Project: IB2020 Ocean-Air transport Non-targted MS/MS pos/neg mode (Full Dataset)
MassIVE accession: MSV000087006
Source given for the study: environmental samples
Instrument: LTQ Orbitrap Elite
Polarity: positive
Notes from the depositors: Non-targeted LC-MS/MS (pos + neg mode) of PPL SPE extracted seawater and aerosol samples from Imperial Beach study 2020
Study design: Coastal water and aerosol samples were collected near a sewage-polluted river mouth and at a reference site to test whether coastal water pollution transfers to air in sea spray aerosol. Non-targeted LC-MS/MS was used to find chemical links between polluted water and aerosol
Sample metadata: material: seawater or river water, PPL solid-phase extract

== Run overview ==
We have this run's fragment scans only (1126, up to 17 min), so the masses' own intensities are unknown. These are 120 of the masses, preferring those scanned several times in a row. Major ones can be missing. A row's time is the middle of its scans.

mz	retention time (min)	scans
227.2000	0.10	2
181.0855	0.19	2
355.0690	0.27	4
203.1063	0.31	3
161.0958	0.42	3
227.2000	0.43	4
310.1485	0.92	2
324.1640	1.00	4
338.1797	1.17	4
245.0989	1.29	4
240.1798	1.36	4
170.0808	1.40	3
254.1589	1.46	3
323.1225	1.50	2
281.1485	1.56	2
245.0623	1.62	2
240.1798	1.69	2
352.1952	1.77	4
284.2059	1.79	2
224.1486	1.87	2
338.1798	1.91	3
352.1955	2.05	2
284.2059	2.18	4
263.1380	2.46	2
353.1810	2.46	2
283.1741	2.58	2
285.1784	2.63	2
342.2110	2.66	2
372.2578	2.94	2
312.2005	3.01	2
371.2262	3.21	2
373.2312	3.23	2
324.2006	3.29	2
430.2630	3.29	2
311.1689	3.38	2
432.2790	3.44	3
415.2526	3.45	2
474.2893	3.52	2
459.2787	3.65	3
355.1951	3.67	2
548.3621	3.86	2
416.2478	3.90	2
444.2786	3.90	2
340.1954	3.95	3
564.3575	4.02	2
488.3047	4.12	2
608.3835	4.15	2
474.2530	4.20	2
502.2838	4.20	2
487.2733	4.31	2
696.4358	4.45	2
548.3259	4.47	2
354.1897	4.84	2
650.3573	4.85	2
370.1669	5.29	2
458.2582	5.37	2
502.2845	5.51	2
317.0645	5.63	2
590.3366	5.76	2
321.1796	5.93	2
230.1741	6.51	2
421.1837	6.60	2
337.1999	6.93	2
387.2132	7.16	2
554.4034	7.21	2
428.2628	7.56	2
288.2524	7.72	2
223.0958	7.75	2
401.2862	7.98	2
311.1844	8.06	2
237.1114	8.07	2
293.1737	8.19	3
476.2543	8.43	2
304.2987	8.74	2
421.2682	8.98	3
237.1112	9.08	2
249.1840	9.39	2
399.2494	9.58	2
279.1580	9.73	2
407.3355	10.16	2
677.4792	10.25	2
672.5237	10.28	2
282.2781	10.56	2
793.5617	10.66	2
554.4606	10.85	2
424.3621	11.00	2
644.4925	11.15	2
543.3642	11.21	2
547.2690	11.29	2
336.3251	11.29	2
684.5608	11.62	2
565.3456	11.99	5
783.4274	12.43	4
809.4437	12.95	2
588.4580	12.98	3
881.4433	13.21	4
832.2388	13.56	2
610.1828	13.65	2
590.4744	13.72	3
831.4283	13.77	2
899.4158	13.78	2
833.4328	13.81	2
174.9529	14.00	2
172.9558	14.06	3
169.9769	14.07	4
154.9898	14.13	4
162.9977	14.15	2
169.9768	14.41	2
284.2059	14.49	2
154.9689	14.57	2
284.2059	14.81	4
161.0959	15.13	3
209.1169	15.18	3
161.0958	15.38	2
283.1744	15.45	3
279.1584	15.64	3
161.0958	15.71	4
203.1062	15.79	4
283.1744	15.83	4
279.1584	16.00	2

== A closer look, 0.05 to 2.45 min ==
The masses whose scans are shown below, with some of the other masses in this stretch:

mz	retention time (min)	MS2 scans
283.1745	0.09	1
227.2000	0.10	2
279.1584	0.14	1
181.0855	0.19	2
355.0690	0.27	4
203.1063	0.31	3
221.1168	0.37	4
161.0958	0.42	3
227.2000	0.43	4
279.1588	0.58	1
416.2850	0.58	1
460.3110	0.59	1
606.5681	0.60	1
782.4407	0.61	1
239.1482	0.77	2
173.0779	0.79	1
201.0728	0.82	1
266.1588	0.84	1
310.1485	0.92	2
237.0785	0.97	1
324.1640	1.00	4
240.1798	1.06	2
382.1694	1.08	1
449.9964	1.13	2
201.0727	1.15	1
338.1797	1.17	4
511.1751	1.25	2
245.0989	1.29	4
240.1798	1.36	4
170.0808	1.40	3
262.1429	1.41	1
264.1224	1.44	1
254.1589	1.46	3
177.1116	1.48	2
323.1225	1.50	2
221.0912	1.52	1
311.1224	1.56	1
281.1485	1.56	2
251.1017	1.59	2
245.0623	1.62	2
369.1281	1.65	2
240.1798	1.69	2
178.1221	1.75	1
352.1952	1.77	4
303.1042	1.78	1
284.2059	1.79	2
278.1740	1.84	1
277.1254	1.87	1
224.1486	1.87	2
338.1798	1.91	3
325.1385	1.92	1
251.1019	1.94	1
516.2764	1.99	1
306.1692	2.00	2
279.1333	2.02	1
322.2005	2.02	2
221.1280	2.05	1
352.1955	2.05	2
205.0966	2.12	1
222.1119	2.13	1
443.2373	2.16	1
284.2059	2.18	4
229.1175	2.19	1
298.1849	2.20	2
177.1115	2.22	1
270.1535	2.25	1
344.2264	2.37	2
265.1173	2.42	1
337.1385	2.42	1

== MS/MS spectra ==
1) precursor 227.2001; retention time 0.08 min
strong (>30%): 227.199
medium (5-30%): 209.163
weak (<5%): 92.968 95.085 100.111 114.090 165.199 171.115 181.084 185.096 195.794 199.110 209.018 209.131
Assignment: Fragments with one fitting formula: 95.085 C7H11+. Formula: undetermined. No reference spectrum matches.

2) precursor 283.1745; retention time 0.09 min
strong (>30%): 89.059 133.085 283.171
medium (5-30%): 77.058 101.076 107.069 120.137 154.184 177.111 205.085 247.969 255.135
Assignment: [M+H]+ of C12H26O7; probably Hexaethylene glycol, OCCOCCOCCOCCOCCOCCO or a near isomer.
Peaks: 89.059 C4H9O2+ | 107.069 C4H11O3+ | 133.085 C6H13O3+ | 177.111 C8H17O4+ | 283.171 precursor
Chance of each structure for C12H26O7 [M+H]+: Hexaethylene glycol, OCCOCCOCCOCCOCCOCCO (0.43) | none of these (0.57)

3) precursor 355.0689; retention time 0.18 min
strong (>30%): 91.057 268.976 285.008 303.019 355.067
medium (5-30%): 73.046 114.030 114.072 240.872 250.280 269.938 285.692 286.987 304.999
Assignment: Reads as siloxane background ion. This scan alone may not settle the call.

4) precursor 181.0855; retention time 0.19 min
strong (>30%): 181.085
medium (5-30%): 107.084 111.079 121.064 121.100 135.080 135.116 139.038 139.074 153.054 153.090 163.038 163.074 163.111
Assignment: Likely formula C10H12O3 ([M+H]+, ion C10H13O3+).
Peaks: 107.084 C8H11+ (C2H2O3 lost) | 111.079 C7H11O+ (C3H2O2 lost) | 121.064 C8H9O+ (C2H4O2 lost) | 135.080 C9H11O+ (CH2O2 lost) | 139.038 C7H7O3+ (C3H6 lost) | 139.074 C8H11O2+ (C2H2O lost) | 153.054 C8H9O3+ (C2H4 lost) | 153.090 C9H13O2+ (CO lost) | 163.074 C10H11O2+ (H2O lost) | 181.085 precursor

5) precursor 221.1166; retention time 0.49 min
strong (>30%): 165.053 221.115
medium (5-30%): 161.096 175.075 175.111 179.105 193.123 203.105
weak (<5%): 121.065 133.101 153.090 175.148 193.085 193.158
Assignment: Likely formula C13H16O3 ([M+H]+, ion C13H17O3+).
Peaks: 121.065 C8H9O+ | 133.101 C10H13+ (C3H4O3 lost) | 153.090 C9H13O2+ (C4H4O lost) | 161.096 C11H13O+ (C2H4O2 lost) | 165.053 C9H9O3+ (C4H8 lost) | 175.075 C11H11O2+ (C2H6O lost) | 175.111 C12H15O+ (CH2O2 lost) | 179.105 C11H15O2+ (C2H2O lost) | 193.085 C11H13O3+ (C2H4 lost) | 203.105 C13H15O2+ (H2O lost) | 221.115 precursor

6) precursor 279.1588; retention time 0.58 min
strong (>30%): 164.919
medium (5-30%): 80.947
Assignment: Composition C16H23O4+; not identified further. This scan alone may not settle the call. Some main peaks are unassigned, so the spectrum may be mixed.

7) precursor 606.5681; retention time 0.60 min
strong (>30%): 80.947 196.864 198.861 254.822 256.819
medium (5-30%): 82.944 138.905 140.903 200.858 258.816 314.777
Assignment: Reads as inorganic or metal-containing ion.

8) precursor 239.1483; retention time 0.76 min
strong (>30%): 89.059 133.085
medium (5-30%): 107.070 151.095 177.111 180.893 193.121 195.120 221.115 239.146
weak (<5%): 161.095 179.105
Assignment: [M+H]+ of C10H22O6; best candidate, uncertain: pentaethylene glycol, OCCOCCOCCOCCOCCO. Class: Organooxygen compounds.
Peaks: 89.059 C4H9O2+ | 107.070 C4H11O3+ | 133.085 C6H13O3+ | 151.095 C6H15O4+ (C4H8O2 lost) | 177.111 C8H17O4+ (C2H6O2 lost) | 239.146 precursor
Chance of each structure for C10H22O6 [M+H]+: pentaethylene glycol, OCCOCCOCCOCCOCCO (0.59) | none of these (0.41)

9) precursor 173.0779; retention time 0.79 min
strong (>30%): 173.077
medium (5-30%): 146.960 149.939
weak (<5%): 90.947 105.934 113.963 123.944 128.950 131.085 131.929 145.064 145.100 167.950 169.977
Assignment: Reads as inorganic or metal-containing ion.

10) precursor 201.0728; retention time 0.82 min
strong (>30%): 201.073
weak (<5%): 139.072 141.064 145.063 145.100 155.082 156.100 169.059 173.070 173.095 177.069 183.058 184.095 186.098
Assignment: Ion formula probably C7H14NaO5+. The call may need more than this one scan.

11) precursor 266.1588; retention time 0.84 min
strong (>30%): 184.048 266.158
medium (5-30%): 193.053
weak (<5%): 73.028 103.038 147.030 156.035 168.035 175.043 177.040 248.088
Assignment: Ion formula probably C11H24NO6+. This ion alone may not settle the call.

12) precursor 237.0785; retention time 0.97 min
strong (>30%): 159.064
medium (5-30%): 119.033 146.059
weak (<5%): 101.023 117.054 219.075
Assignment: Formula candidates: C9H17O5S+ 0.77. The first would be C9H16O5S as [M+H]+. If C9H17O5S+: assigned product ions: 159.064 C7H11O4+, 119.033 C4H7O4+, 101.023 C4H5O3+. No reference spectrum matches.

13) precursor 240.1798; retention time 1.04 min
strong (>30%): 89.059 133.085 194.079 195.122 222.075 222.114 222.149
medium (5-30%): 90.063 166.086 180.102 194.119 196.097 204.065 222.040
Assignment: [M+NH4]+ of C10H22O5; best candidate, uncertain: 3,6,9,12-Tetraoxatetradecan-1-ol, CCOCCOCCOCCOCCO.

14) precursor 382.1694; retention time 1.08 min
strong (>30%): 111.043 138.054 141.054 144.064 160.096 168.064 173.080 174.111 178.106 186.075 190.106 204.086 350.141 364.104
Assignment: Likely formula C15H27NO10 ([M+H]+, ion C15H28NO10+). Class: Organooxygen compounds.
Peaks: 111.043 C6H7O2+ | 138.054 C7H8NO2+ | 141.054 C7H9O3+ | 144.064 C6H10NO3+ | 160.096 C7H14NO3+ | 168.064 C8H10NO3+ | 173.080 C8H13O4+ | 174.111 C8H16NO3+ | 178.106 C7H16NO4+ | 186.075 C8H12NO4+ | 190.106 C8H16NO4+ | 204.086 C8H14NO5+ | 350.141 C14H24NO9+ (CH4O lost)
Chance of each structure for C15H27NO10 [M+H]+: COC1OC(CO)C(OC2OC(C)C(O)C(O)C2O)C(O)C1NC(C)=O (0.09) | alpha-Fucp-(1->3)-GlcpNAcOMe, COC1OC(CO)C(O)C(OC2OC(C)C(O)C(O)C2O)C1NC(C)=O (0.09) | none of these (0.82)

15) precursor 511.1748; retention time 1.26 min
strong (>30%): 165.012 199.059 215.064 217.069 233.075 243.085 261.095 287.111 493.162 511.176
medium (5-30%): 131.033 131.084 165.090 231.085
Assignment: Neutral losses: H2O to 493.162. Fragments with one fitting formula: 165.090 C10H13O2+, 131.084 C10H11+, 131.033 C5H7O4+. Formula: undetermined. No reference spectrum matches.

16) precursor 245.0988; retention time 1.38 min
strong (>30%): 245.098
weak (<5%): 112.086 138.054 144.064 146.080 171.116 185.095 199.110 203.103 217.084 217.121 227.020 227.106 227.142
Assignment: Ion formula probably C9H18NaO6+. This ion alone may not settle the call.

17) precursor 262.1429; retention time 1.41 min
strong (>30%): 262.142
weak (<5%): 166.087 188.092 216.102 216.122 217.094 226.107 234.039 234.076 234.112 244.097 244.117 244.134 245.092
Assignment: Ion formula probably C15H20NO3+. This scan alone may not settle the call.

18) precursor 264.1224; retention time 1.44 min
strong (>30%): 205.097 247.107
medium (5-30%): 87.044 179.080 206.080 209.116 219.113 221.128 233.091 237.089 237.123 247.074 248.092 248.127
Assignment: Ion formula probably C14H18NO4+. Some main peaks are unassigned, so the spectrum may be mixed.

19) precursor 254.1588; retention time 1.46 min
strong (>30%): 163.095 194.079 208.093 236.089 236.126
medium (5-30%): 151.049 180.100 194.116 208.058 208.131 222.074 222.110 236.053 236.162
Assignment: Composition C10H24NO6+; not identified further. This scan alone may not settle the call.

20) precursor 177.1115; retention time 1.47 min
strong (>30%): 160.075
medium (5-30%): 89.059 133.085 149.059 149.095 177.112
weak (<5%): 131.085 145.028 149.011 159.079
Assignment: Fragments with one fitting formula: 133.085 C6H13O3+, 89.059 C4H9O2+. Possible markers: 89.059 (polyethylene glycol unit). Formula: undetermined. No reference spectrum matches.

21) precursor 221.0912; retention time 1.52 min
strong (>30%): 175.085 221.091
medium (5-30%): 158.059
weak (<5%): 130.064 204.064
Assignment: [M+H]+ of C11H12N2O3; best candidate, uncertain: Oxindolylalanine, NC(CC1C(=O)Nc2ccccc21)C(=O)O. Class: Indoles and derivatives.
Peaks: 130.064 C9H8N+ (C2H5NO3 lost) | 158.059 C10H8NO+ (CH5NO2 lost) | 175.085 C10H11N2O+ (CH2O2 lost) | 204.064 C11H10NO3+ (NH3 lost) | 221.091 precursor
Chance of each structure for C11H12N2O3 [M+H]+: Oxindolylalanine, NC(CC1C(=O)Nc2ccccc21)C(=O)O (0.64) | O=C(O)C1CC2c3ccccc3NOC2N1 (0.04) | 2-(3-amino-2-oxo-3,4-dihydro-1H-quinolin-4-yl)acetic acid, NC1C(=O)Nc2ccccc2C1CC(=O)O (0.04) | O=C(O)C1CC2(O)c3ccccc3NC2N1 (0.03) | none of these (0.25)

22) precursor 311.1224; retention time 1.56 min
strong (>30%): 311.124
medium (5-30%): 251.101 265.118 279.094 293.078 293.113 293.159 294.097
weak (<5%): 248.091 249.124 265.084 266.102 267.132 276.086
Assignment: Neutral losses: CH4O to 279.094, CO2 to 267.132, C2H4O2 to 251.101. Formula: undetermined. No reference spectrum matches.

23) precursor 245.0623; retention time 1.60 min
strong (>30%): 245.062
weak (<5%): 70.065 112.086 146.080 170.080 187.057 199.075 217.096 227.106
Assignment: Fragments with one fitting formula: 70.065 C4H8N+. Possible markers: 70.065 (proline immonium). Formula: undetermined. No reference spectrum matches.

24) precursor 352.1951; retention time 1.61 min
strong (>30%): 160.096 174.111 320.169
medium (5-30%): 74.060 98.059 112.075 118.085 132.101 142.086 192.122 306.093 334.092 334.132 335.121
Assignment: Likely formula C15H29NO8 ([M+H]+, ion C15H30NO8+).
Peaks: 74.060 C3H8NO+ | 98.059 C5H8NO+ | 112.075 C6H10NO+ | 118.085 C5H12NO2+ | 132.101 C6H14NO2+ | 142.086 C7H12NO2+ | 160.096 C7H14NO3+ | 174.111 C8H16NO3+ | 192.122 C8H18NO4+ | 320.169 C14H26NO7+ (CH4O lost)

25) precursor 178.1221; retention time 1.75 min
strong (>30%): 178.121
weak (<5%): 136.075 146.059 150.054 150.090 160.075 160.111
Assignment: Composition C11H16NO+; not identified further.

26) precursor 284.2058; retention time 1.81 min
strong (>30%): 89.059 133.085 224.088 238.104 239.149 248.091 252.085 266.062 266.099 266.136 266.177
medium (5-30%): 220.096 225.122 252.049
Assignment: Composition C12H30NO6+; not identified further. This scan alone may not settle the call.

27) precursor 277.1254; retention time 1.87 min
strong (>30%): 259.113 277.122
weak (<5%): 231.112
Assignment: Likely formula C10H22O7 ([M+Na]+, ion C10H22NaO7+). This scan alone may not settle the call.
Peaks: 259.113 C10H20NaO6+ (H2O lost) | 277.122 precursor

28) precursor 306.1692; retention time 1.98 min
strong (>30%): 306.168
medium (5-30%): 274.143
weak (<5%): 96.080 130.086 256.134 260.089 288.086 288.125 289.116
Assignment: Likely formula C17H23NO4 ([M+H]+, ion C17H24NO4+).
Peaks: 96.080 C6H10N+ | 130.086 C6H12NO2+ | 274.143 C16H20NO3+ (CH4O lost) | 306.168 precursor
Chance of each structure for C17H23NO4 [M+H]+: COC1CC=C2CCN3CCCC4(O)COC(=O)C=C4C23C1 (0.18) | none of these (0.82)

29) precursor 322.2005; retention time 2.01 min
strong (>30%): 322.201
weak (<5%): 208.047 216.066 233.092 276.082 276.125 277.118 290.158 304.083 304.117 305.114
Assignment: Ion formula probably C18H28NO4+. This scan alone may not settle the call.

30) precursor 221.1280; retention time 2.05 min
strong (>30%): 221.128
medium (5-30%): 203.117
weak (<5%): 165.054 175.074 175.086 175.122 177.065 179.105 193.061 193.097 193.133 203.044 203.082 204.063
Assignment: Likely formula C12H16N2O2 ([M+H]+, ion C12H17N2O2+).
Peaks: 175.074 C11H11O2+ (CH6N2 lost) | 175.086 C10H11N2O+ (C2H6O lost) | 175.122 C11H15N2+ (CH2O2 lost) | 177.065 C9H9N2O2+ (C3H8 lost) | 179.105 C11H15O2+ (CH2N2 lost) | 193.133 C11H17N2O+ (CO lost) | 203.117 C12H15N2O+ (H2O lost) | 221.128 precursor
Chance of each structure for C12H16N2O2 [M+H]+: 4-(5,6,7,8-tetrahydro-1,8-naphthyridin-2-yl)butanoic acid, O=C(O)CCCc1ccc2c(n1)NCCC2 (0.16) | none of these (0.84)

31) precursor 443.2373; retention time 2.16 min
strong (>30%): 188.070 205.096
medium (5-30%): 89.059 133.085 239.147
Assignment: Formula candidates: C21H35N2O8+ 0.65. If C21H35N2O8+: fragments: 239.147 C10H23O6+, 205.096 C11H13N2O2+, 188.070 C11H10NO2+, 133.085 C6H13O3+, 89.059 C4H9O2+. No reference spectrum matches.

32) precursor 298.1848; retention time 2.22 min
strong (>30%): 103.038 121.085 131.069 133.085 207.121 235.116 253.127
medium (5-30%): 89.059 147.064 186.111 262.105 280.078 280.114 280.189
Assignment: Likely formula C12H24O7 ([M+NH4]+, ion C12H28NO7+).
Peaks: 89.059 C4H9O2+ | 103.038 C4H7O3+ | 121.085 C5H13O3+ | 131.069 C6H11O3+ | 133.085 C6H13O3+ | 147.064 C6H11O4+ | 186.111 C9H16NO3+ | 207.121 C9H19O5+ (C3H9NO2 lost) | 235.116 C10H19O6+ | 253.127 C10H21O7+ (C2H7N lost)
Chance of each structure for C12H24O7 [M+NH4]+: CCOC(=O)COCCOCCOCCOCCO (0.26) | none of these (0.74)

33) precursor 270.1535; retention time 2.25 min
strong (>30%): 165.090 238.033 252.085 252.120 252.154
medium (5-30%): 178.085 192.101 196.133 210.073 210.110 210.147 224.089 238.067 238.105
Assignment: Formula: undetermined. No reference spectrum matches.

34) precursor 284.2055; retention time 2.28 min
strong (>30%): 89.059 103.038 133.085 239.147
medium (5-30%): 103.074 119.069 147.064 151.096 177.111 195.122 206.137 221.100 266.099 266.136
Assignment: Likely formula C12H26O6 ([M+NH4]+, ion C12H30NO6+).
Peaks: 89.059 C4H9O2+ | 103.038 C4H7O3+ | 103.074 C5H11O2+ | 119.069 C5H11O3+ | 133.085 C6H13O3+ | 147.064 C6H11O4+ | 151.096 C6H15O4+ | 195.122 C8H19O5+ (C4H11NO lost) | 206.137 C9H20NO4+ | 239.147 C10H23O6+ (C2H7N lost)

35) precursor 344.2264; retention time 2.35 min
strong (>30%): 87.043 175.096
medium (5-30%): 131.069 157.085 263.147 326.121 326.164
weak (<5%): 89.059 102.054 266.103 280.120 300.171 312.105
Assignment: [M+NH4]+ of C14H30O8, probably heptaethylene glycol, OCCOCCOCCOCCOCCOCCOCCO. Class: Organooxygen compounds.
Peaks: 87.043 C4H7O2+ | 131.069 C6H11O3+ | 157.085 C8H13O3+ | 175.096 C8H15O4+ | 263.147 C12H23O6+
Chance of each structure for C14H30O8 [M+NH4]+: heptaethylene glycol, OCCOCCOCCOCCOCCOCCOCCO (0.79) | none of these (0.21)

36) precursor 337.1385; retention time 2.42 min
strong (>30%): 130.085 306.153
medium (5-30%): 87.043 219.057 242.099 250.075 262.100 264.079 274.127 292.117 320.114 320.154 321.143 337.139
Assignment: Composition C16H21N2O6+; not identified further. This scan alone may not settle the call.

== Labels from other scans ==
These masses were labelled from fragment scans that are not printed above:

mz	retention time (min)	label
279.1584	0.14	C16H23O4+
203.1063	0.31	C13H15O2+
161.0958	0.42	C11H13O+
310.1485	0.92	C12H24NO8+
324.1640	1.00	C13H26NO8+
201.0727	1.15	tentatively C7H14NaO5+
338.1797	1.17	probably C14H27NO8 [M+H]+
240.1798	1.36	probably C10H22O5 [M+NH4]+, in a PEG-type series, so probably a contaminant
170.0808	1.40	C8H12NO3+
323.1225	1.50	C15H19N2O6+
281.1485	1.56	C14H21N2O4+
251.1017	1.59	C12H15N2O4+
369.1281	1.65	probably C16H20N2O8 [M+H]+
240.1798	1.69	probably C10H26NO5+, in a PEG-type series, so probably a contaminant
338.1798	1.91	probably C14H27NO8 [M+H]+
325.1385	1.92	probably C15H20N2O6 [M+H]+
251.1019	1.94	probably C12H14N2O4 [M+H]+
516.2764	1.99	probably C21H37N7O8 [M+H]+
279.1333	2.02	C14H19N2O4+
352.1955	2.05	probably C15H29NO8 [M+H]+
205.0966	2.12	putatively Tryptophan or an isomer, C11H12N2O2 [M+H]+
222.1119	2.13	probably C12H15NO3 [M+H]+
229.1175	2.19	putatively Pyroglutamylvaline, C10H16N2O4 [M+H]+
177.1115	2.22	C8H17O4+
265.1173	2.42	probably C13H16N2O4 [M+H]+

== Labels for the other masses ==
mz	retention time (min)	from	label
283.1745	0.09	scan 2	likely Hexaethylene glycol or an isomer, C12H26O7 [M+H]+, usually a lab contaminant
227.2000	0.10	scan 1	unlabelled
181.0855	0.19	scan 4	probably C10H12O3 [M+H]+
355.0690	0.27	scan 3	probably a siloxane background ion
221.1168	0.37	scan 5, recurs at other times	probably C13H16O3 [M+H]+ (perhaps background, or a peak's tail)
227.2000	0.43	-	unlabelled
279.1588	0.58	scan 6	probably C16H23O4+ (the spectrum may be mixed)
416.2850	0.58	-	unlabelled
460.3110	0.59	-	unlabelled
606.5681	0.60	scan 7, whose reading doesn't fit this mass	unlabelled
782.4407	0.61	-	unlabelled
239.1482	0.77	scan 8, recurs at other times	tentatively pentaethylene glycol, C10H22O6 [M+H]+, usually a lab contaminant (perhaps background, or a peak's tail)
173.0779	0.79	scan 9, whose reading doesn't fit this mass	unlabelled
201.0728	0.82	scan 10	tentatively C7H14NaO5+
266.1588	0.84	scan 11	tentatively C11H24NO6+
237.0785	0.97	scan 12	unlabelled
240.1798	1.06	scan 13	tentatively 3,6,9,12-Tetraoxatetradecan-1-ol, C10H22O5 [M+NH4]+, usually a lab contaminant
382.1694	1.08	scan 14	probably C15H27NO10 [M+H]+
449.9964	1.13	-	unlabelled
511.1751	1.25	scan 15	unlabelled
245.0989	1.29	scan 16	tentatively C9H18NaO6+
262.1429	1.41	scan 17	tentatively C15H20NO3+
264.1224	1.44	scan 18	tentatively C14H18NO4+ (the spectrum may be mixed)
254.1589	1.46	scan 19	probably C10H24NO6+
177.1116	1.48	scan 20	unlabelled
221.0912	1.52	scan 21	tentatively Oxindolylalanine, C11H12N2O3 [M+H]+
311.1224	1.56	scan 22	unlabelled
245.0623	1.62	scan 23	unlabelled
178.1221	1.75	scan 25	probably C11H16NO+
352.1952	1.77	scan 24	probably C15H29NO8 [M+H]+
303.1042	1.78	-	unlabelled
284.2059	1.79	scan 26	probably C12H30NO6+, in a PEG-type series, so probably a contaminant
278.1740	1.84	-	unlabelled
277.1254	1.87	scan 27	probably C10H22O7 [M+Na]+
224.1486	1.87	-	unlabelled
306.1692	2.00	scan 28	probably C17H23NO4 [M+H]+
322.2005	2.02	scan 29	tentatively C18H28NO4+
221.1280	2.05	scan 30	probably C12H16N2O2 [M+H]+
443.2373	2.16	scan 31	unlabelled
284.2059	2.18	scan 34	probably C12H26O6 [M+NH4]+, in a PEG-type series, so probably a contaminant
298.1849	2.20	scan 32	probably C12H24O7 [M+NH4]+
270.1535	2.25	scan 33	unlabelled
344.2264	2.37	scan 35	likely heptaethylene glycol, C14H30O8 [M+NH4]+, usually a lab contaminant
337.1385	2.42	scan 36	probably C16H21N2O6+